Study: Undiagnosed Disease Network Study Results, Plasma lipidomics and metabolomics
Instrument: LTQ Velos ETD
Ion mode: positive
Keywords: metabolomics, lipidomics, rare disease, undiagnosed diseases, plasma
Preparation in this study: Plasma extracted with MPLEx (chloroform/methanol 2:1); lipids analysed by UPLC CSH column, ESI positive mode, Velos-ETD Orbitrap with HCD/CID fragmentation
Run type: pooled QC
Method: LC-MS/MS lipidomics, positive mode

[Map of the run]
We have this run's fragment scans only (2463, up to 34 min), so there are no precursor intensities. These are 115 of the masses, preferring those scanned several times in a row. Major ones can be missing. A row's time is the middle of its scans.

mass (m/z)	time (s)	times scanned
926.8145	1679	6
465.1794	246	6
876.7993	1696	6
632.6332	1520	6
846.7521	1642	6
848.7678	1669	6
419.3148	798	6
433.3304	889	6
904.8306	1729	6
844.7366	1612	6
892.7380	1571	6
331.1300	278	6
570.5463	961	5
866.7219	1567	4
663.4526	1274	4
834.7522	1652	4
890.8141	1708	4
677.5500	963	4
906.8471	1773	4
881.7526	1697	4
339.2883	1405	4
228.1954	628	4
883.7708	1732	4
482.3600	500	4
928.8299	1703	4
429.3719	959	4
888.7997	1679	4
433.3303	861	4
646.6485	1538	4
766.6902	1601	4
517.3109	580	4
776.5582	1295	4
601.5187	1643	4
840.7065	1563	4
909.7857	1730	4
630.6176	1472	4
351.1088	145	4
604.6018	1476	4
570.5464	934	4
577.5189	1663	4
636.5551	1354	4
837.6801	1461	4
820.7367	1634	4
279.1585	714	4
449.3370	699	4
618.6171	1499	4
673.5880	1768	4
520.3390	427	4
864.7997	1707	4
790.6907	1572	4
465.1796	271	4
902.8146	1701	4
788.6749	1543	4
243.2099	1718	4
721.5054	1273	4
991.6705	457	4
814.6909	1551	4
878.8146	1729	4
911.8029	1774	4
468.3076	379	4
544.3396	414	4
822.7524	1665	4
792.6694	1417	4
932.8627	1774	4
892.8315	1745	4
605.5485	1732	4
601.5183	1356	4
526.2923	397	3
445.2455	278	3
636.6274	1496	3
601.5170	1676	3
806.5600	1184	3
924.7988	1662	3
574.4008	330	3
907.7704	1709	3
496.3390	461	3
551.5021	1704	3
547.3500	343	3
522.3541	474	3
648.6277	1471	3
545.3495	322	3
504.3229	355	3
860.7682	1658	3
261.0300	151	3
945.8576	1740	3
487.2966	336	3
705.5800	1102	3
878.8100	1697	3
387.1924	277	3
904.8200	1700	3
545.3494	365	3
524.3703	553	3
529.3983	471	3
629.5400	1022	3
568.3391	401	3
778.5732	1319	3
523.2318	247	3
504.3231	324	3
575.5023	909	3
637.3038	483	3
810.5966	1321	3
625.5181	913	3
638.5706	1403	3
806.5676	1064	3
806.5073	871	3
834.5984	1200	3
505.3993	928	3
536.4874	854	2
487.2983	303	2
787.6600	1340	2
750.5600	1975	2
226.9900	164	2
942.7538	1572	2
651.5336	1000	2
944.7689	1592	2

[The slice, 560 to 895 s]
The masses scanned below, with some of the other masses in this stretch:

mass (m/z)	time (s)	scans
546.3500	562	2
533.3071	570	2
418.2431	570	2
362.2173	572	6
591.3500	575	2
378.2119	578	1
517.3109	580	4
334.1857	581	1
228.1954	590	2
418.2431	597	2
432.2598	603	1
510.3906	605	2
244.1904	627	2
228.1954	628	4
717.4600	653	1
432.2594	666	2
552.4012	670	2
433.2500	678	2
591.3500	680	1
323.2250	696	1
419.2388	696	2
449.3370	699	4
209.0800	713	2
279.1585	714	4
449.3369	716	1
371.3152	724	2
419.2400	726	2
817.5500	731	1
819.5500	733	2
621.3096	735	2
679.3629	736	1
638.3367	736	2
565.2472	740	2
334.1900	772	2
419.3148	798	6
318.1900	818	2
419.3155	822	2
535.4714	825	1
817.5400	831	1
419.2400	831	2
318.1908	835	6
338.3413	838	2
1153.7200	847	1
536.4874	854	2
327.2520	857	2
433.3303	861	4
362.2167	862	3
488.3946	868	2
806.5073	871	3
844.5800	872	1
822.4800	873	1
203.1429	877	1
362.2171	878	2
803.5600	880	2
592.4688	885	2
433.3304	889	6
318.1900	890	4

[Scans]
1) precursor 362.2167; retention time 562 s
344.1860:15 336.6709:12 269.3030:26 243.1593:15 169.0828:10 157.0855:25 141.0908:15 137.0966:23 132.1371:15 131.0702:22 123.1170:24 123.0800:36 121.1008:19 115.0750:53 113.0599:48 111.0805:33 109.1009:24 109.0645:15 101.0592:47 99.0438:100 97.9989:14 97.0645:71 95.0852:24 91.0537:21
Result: Likely formula C17H28O7 ([M+NH4]+, ion C17H32NO7+). Estimated probability 0.79.
Peak assignments: m/z 91.0537 C7H7+; m/z 95.0852 C7H11+; m/z 97.0645 C6H9O+; m/z 97.9989 C4H2O3+•; m/z 99.0438 C5H7O2+; m/z 101.0592 C5H9O2+; m/z 109.0645 C7H9O+; m/z 109.1009 C8H13+; m/z 111.0805 C7H11O+; m/z 113.0599 C6H9O2+; m/z 115.0750 C6H11O2+; m/z 121.1008 C9H13+; m/z 123.0800 C8H11O+; m/z 123.1170 C9H15+; m/z 131.0702 C6H11O3+; m/z 137.0966 C9H13O+; m/z 141.0908 C8H13O2+; m/z 157.0855 C8H13O3+; m/z 243.1593 C13H23O4+

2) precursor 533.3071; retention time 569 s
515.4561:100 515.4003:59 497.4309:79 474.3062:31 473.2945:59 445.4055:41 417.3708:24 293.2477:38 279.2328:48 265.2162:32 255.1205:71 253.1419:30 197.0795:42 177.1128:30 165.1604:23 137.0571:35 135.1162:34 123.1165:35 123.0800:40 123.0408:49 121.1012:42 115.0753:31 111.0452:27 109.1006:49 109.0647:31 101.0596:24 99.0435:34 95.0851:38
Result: Tentative composition C28H46NaO8+.

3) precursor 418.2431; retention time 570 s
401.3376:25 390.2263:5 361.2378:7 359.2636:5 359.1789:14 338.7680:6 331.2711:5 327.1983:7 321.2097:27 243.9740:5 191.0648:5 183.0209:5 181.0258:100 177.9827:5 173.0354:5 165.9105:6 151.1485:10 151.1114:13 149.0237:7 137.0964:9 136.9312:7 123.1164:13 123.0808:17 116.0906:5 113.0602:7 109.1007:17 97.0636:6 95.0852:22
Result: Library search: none. No confident formula. Low-mass fragments fit 151.1485 C11H19+, 151.1114 C10H15O+, 137.0964 C9H13O+, 123.1164 C9H15+, 123.0808 C8H11O+, 113.0602 C6H9O2+, 109.1007 C8H13+, 95.0852 C7H11+.

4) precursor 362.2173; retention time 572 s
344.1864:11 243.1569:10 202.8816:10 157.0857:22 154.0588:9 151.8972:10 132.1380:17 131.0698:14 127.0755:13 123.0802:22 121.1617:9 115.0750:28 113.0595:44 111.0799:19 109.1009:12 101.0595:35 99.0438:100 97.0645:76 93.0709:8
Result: Likely formula C17H28O7 ([M+NH4]+, ion C17H32NO7+). Estimated probability 0.79.
Peak assignments: m/z 97.0645 C6H9O+; m/z 99.0438 C5H7O2+; m/z 101.0595 C5H9O2+; m/z 109.1009 C8H13+; m/z 111.0799 C7H11O+; m/z 113.0595 C6H9O2+; m/z 115.0750 C6H11O2+; m/z 123.0802 C8H11O+; m/z 127.0755 C7H11O2+; m/z 131.0698 C6H11O3+; m/z 157.0857 C8H13O3+

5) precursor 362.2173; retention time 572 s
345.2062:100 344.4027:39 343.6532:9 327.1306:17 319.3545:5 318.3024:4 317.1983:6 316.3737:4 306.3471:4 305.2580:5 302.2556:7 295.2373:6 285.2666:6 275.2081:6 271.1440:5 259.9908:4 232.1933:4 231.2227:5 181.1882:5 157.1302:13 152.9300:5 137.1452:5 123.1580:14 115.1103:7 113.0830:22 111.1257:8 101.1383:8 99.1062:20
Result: Composition C17H32NO7+; not identified further. A better scan would help confirm this.

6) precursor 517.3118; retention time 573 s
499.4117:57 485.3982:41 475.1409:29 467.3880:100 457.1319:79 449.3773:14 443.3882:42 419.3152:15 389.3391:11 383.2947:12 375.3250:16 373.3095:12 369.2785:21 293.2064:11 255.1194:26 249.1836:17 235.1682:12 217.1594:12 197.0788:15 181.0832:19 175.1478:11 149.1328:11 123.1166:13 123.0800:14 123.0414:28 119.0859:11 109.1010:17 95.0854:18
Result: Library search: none. No confident formula. Low-mass fragments fit 149.1328 C11H17+, 123.1166 C9H15+, 123.0800 C8H11O+, 119.0859 C9H11+, 109.1010 C8H13+, 95.0854 C7H11+.

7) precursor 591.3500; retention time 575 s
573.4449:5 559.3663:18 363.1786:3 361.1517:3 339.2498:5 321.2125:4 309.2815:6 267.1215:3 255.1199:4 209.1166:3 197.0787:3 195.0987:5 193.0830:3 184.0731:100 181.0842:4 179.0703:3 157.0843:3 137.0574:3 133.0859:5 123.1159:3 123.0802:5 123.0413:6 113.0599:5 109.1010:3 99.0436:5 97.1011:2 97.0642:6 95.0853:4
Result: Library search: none. No confident formula. Low-mass fragments fit 133.0859 C6H13O3+, 113.0599 C6H9O2+, 99.0436 C5H7O2+.

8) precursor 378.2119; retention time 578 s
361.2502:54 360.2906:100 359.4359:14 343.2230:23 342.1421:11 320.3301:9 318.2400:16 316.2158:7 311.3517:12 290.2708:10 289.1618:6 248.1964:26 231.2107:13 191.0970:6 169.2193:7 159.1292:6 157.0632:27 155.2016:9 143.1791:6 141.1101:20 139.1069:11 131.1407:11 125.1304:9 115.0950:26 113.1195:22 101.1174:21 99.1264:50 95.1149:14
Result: Tentative composition C17H32NO8+. A better scan would help confirm this.

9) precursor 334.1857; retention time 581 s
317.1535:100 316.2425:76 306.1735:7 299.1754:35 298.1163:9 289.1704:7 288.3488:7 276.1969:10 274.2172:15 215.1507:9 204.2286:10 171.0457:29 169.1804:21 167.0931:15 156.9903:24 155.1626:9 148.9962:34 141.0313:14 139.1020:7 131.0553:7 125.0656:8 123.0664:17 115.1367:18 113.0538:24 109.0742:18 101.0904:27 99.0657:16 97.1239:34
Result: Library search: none. No confident formula. Low-mass fragments fit 123.0664 C5H7N4+.

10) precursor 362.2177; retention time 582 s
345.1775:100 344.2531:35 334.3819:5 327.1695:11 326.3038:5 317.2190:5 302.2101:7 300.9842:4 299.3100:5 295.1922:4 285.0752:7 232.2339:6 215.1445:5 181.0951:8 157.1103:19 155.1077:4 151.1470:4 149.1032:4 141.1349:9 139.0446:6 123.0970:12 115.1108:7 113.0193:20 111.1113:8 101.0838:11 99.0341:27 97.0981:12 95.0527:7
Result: Composition C17H32NO7+; not identified further. A better scan would help confirm this.

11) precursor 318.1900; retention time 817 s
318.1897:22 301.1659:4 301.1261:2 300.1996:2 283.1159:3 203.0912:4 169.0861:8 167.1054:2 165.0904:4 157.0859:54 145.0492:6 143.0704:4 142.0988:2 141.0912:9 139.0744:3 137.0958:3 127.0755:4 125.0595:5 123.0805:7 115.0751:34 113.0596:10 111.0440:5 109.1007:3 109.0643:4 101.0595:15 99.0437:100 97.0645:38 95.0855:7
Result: Composition C15H28NO6+; not identified further. Estimated probability 0.99.
Peak assignments: m/z 95.0855 C7H11+; m/z 97.0645 C6H9O+; m/z 99.0437 C5H7O2+; m/z 101.0595 C5H9O2+; m/z 109.0643 C7H9O+; m/z 111.0440 C6H7O2+; m/z 113.0596 C6H9O2+; m/z 115.0751 C6H11O2+; m/z 123.0805 C8H11O+; m/z 125.0595 C7H9O2+; m/z 141.0912 C8H13O2+; m/z 145.0492 C6H9O4+; m/z 157.0859 C8H13O3+; m/z 169.0861 C9H13O3+; m/z 203.0912 C9H15O5+; m/z 318.1897 C15H28NO6+ (precursor)

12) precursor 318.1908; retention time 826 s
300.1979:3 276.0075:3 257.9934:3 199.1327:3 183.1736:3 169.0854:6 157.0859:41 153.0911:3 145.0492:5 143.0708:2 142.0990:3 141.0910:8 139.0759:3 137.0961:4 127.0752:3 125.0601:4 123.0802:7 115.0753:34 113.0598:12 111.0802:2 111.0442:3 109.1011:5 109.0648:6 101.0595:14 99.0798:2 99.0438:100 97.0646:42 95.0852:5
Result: Composition C15H28NO6+; not identified further. Estimated probability 0.98.
Peak assignments: m/z 95.0852 C7H11+; m/z 97.0646 C6H9O+; m/z 99.0438 C5H7O2+; m/z 101.0595 C5H9O2+; m/z 109.0648 C7H9O+; m/z 109.1011 C8H13+; m/z 113.0598 C6H9O2+; m/z 115.0753 C6H11O2+; m/z 123.0802 C8H11O+; m/z 137.0961 C9H13O+; m/z 141.0910 C8H13O2+; m/z 145.0492 C6H9O4+; m/z 157.0859 C8H13O3+; m/z 169.0854 C9H13O3+

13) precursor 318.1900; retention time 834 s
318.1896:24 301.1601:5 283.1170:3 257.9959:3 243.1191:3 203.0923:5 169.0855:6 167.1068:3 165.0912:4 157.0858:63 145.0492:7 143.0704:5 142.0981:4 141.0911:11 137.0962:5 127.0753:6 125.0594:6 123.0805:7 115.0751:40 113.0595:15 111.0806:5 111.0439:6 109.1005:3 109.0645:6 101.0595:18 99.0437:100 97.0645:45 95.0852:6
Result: Likely formula C15H24O6 ([M+NH4]+, ion C15H28NO6+). Estimated probability 0.93.
Peak assignments: m/z 95.0852 C7H11+; m/z 97.0645 C6H9O+; m/z 99.0437 C5H7O2+; m/z 101.0595 C5H9O2+; m/z 109.0645 C7H9O+; m/z 111.0439 C6H7O2+; m/z 111.0806 C7H11O+; m/z 113.0595 C6H9O2+; m/z 115.0751 C6H11O2+; m/z 123.0805 C8H11O+; m/z 125.0594 C7H9O2+; m/z 127.0753 C7H11O2+; m/z 137.0962 C9H13O+; m/z 141.0911 C8H13O2+; m/z 143.0704 C7H11O3+; m/z 145.0492 C6H9O4+; m/z 157.0858 C8H13O3+; m/z 165.0912 C10H13O2+; m/z 169.0855 C9H13O3+; m/z 318.1896 C15H28NO6+ (precursor)

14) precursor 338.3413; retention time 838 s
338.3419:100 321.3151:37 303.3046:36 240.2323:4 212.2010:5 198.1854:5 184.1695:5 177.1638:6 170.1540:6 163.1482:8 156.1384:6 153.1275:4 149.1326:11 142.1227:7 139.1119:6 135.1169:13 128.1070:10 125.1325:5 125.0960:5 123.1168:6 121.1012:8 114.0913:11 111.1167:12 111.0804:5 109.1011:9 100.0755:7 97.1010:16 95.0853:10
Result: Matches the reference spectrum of FA 22:1 amide: C22H43NO, ion [M+H]+.
Peak assignments: m/z 97.1010 C7H13+; m/z 109.1011 C8H13+; m/z 111.1167 C8H15+; m/z 114.0913 C6H12NO+; m/z 121.1012 C9H13+; m/z 123.1168 C9H15+; m/z 125.1325 C9H17+; m/z 128.1070 C7H14NO+; m/z 135.1169 C10H15+; m/z 139.1119 C9H15O+; m/z 142.1227 C8H16NO+; m/z 149.1326 C11H17+; m/z 153.1275 C10H17O+; m/z 156.1384 C9H18NO+; m/z 163.1482 C12H19+; m/z 170.1540 C10H20NO+; m/z 177.1638 C13H21+; m/z 184.1695 C11H22NO+; m/z 198.1854 C12H24NO+; m/z 212.2010 C13H26NO+; m/z 240.2323 C15H30NO+ (C7H14 lost); m/z 303.3046 C22H39+ (H2O + NH3 lost); m/z 321.3151 C22H41O+ (NH3 lost); m/z 338.3419 C22H44NO+ (precursor)

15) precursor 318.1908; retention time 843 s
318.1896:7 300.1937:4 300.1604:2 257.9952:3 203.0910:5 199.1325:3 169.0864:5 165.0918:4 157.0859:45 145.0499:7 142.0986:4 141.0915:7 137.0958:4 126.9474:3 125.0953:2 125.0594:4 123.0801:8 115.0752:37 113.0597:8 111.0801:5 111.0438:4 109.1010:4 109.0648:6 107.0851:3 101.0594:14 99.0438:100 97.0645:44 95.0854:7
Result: Composition C15H28NO6+; not identified further. Estimated probability 0.99.
Peak assignments: m/z 95.0854 C7H11+; m/z 97.0645 C6H9O+; m/z 99.0438 C5H7O2+; m/z 101.0594 C5H9O2+; m/z 109.0648 C7H9O+; m/z 111.0438 C6H7O2+; m/z 111.0801 C7H11O+; m/z 113.0597 C6H9O2+; m/z 115.0752 C6H11O2+; m/z 123.0801 C8H11O+; m/z 125.0594 C7H9O2+; m/z 141.0915 C8H13O2+; m/z 145.0499 C6H9O4+; m/z 157.0859 C8H13O3+; m/z 165.0918 C10H13O2+; m/z 169.0864 C9H13O3+; m/z 203.0910 C9H15O5+; m/z 318.1896 C15H28NO6+ (precursor)

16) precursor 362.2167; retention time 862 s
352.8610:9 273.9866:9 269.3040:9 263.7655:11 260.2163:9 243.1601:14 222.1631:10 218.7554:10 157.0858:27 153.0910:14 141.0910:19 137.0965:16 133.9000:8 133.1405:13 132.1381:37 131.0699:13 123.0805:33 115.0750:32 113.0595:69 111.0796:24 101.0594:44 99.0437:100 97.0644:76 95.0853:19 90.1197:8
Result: Composition C17H32NO7+; not identified further. Estimated probability 0.97.
Peak assignments: m/z 95.0853 C7H11+; m/z 97.0644 C6H9O+; m/z 99.0437 C5H7O2+; m/z 101.0594 C5H9O2+; m/z 111.0796 C7H11O+; m/z 113.0595 C6H9O2+; m/z 115.0750 C6H11O2+; m/z 123.0805 C8H11O+; m/z 131.0699 C6H11O3+; m/z 137.0965 C9H13O+; m/z 141.0910 C8H13O2+; m/z 153.0910 C9H13O2+; m/z 157.0858 C8H13O3+

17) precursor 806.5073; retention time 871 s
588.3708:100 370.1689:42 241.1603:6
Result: Tentative composition C48H69N3NaO6+. A better scan would help confirm this.

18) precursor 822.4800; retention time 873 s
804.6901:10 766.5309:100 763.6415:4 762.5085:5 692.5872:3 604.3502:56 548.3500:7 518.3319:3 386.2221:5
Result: Tentative composition C48H69KN3O6+. This ion alone may not settle the call.

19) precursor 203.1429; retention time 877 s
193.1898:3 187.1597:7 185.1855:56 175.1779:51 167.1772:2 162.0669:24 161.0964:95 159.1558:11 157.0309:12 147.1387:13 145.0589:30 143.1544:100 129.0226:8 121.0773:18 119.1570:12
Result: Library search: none. No confident formula. Mass differences fit C3H6 to 161.0964.

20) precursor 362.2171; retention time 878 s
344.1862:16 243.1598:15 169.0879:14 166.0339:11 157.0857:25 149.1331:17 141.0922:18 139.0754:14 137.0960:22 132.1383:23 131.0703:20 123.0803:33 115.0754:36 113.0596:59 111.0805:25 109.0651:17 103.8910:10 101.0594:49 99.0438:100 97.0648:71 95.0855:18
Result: Composition C17H32NO7+; not identified further. Estimated probability 0.97.
Peak assignments: m/z 95.0855 C7H11+; m/z 97.0648 C6H9O+; m/z 99.0438 C5H7O2+; m/z 101.0594 C5H9O2+; m/z 109.0651 C7H9O+; m/z 111.0805 C7H11O+; m/z 113.0596 C6H9O2+; m/z 115.0754 C6H11O2+; m/z 123.0803 C8H11O+; m/z 131.0703 C6H11O3+; m/z 137.0960 C9H13O+; m/z 139.0754 C8H11O2+; m/z 149.1331 C11H17+; m/z 157.0857 C8H13O3+; m/z 166.0339 C4H8NO6+; m/z 169.0879 C12H11N+•; m/z 243.1598 C13H23O4+

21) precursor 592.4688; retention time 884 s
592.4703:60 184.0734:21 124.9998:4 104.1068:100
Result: Lipid LPC O-24:1 (C32H66NO6P, [M+H]+); chains and positions are not fixed. Estimated probability 0.94.
Peak assignments: m/z 104.1068 C5H14NO+; m/z 184.0734 C5H15NO4P+; m/z 592.4703 C32H67NO6P+ (precursor)

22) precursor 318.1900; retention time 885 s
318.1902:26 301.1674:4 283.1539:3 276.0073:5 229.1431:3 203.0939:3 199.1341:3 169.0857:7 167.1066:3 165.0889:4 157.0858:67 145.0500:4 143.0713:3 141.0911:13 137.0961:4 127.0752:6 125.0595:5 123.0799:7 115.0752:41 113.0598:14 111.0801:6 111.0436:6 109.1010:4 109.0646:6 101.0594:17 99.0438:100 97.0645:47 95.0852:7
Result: Likely formula C15H24O6 ([M+NH4]+, ion C15H28NO6+). Estimated probability 0.93.
Peak assignments: m/z 95.0852 C7H11+; m/z 97.0645 C6H9O+; m/z 99.0438 C5H7O2+; m/z 101.0594 C5H9O2+; m/z 109.0646 C7H9O+; m/z 109.1010 C8H13+; m/z 111.0436 C6H7O2+; m/z 111.0801 C7H11O+; m/z 113.0598 C6H9O2+; m/z 115.0752 C6H11O2+; m/z 123.0799 C8H11O+; m/z 125.0595 C7H9O2+; m/z 127.0752 C7H11O2+; m/z 137.0961 C9H13O+; m/z 141.0911 C8H13O2+; m/z 145.0500 C6H9O4+; m/z 157.0858 C8H13O3+; m/z 169.0857 C9H13O3+; m/z 318.1902 C15H28NO6+ (precursor)

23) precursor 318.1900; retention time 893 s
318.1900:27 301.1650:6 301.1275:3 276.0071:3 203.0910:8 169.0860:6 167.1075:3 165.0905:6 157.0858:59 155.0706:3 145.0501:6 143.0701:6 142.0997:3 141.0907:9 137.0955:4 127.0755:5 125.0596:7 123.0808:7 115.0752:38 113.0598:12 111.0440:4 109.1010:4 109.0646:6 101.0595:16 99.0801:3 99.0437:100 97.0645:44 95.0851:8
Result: Composition C15H28NO6+; not identified further. Estimated probability 0.99.
Peak assignments: m/z 95.0851 C7H11+; m/z 97.0645 C6H9O+; m/z 99.0437 C5H7O2+; m/z 101.0595 C5H9O2+; m/z 109.0646 C7H9O+; m/z 109.1010 C8H13+; m/z 111.0440 C6H7O2+; m/z 113.0598 C6H9O2+; m/z 115.0752 C6H11O2+; m/z 123.0808 C8H11O+; m/z 125.0596 C7H9O2+; m/z 127.0755 C7H11O2+; m/z 137.0955 C9H13O+; m/z 141.0907 C8H13O2+; m/z 143.0701 C7H11O3+; m/z 145.0501 C6H9O4+; m/z 157.0858 C8H13O3+; m/z 165.0905 C10H13O2+; m/z 169.0860 C9H13O3+; m/z 203.0910 C9H15O5+; m/z 301.1650 C15H25O6+ (NH3 lost); m/z 318.1900 C15H28NO6+ (precursor)

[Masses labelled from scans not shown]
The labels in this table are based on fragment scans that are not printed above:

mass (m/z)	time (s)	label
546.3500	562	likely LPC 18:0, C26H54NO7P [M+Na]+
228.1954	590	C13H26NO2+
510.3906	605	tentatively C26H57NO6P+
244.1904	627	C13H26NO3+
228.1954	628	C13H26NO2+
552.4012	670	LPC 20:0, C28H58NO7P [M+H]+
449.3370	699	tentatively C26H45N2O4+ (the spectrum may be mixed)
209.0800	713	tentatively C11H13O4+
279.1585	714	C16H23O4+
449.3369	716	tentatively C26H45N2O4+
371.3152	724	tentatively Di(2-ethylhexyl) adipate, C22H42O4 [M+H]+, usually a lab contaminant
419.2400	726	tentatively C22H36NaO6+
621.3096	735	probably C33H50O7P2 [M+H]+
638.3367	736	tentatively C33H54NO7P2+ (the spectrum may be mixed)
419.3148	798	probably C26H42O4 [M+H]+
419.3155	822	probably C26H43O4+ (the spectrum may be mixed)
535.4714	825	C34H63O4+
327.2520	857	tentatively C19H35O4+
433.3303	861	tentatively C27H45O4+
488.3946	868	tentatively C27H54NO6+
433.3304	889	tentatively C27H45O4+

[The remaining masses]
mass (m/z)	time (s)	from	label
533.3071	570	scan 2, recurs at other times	tentatively C28H46NaO8+ (perhaps background, or a peak's tail)
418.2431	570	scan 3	unknown
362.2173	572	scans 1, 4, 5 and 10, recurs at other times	probably C17H28O7 [M+NH4]+ (perhaps background, or a peak's tail)
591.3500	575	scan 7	unknown
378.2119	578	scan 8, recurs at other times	tentatively C17H32NO8+ (perhaps background, or a peak's tail)
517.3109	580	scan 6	unknown
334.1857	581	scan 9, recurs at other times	unknown (perhaps background, or a peak's tail)
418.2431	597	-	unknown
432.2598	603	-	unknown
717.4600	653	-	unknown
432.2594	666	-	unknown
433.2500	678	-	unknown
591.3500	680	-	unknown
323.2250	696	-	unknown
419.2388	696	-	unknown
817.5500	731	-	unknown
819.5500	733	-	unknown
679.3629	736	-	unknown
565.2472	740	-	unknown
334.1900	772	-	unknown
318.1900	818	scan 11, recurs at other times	C15H28NO6+ (perhaps background, or a peak's tail)
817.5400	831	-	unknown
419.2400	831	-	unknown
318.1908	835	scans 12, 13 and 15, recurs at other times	probably C15H24O6 [M+NH4]+ (perhaps background, or a peak's tail)
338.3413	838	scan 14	putatively FA 22:1 amide, C22H43NO [M+H]+, usually a lab contaminant
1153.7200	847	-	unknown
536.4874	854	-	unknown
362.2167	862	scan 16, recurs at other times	C17H32NO7+ (perhaps background, or a peak's tail)
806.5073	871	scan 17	tentatively C48H69N3NaO6+
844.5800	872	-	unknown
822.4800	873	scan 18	tentatively C48H69KN3O6+
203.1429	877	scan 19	unknown
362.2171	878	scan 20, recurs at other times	C17H32NO7+ (perhaps background, or a peak's tail)
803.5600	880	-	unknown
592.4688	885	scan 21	LPC O-24:1, C32H66NO6P [M+H]+
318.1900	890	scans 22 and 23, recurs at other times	probably C15H24O6 [M+NH4]+ (perhaps background, or a peak's tail)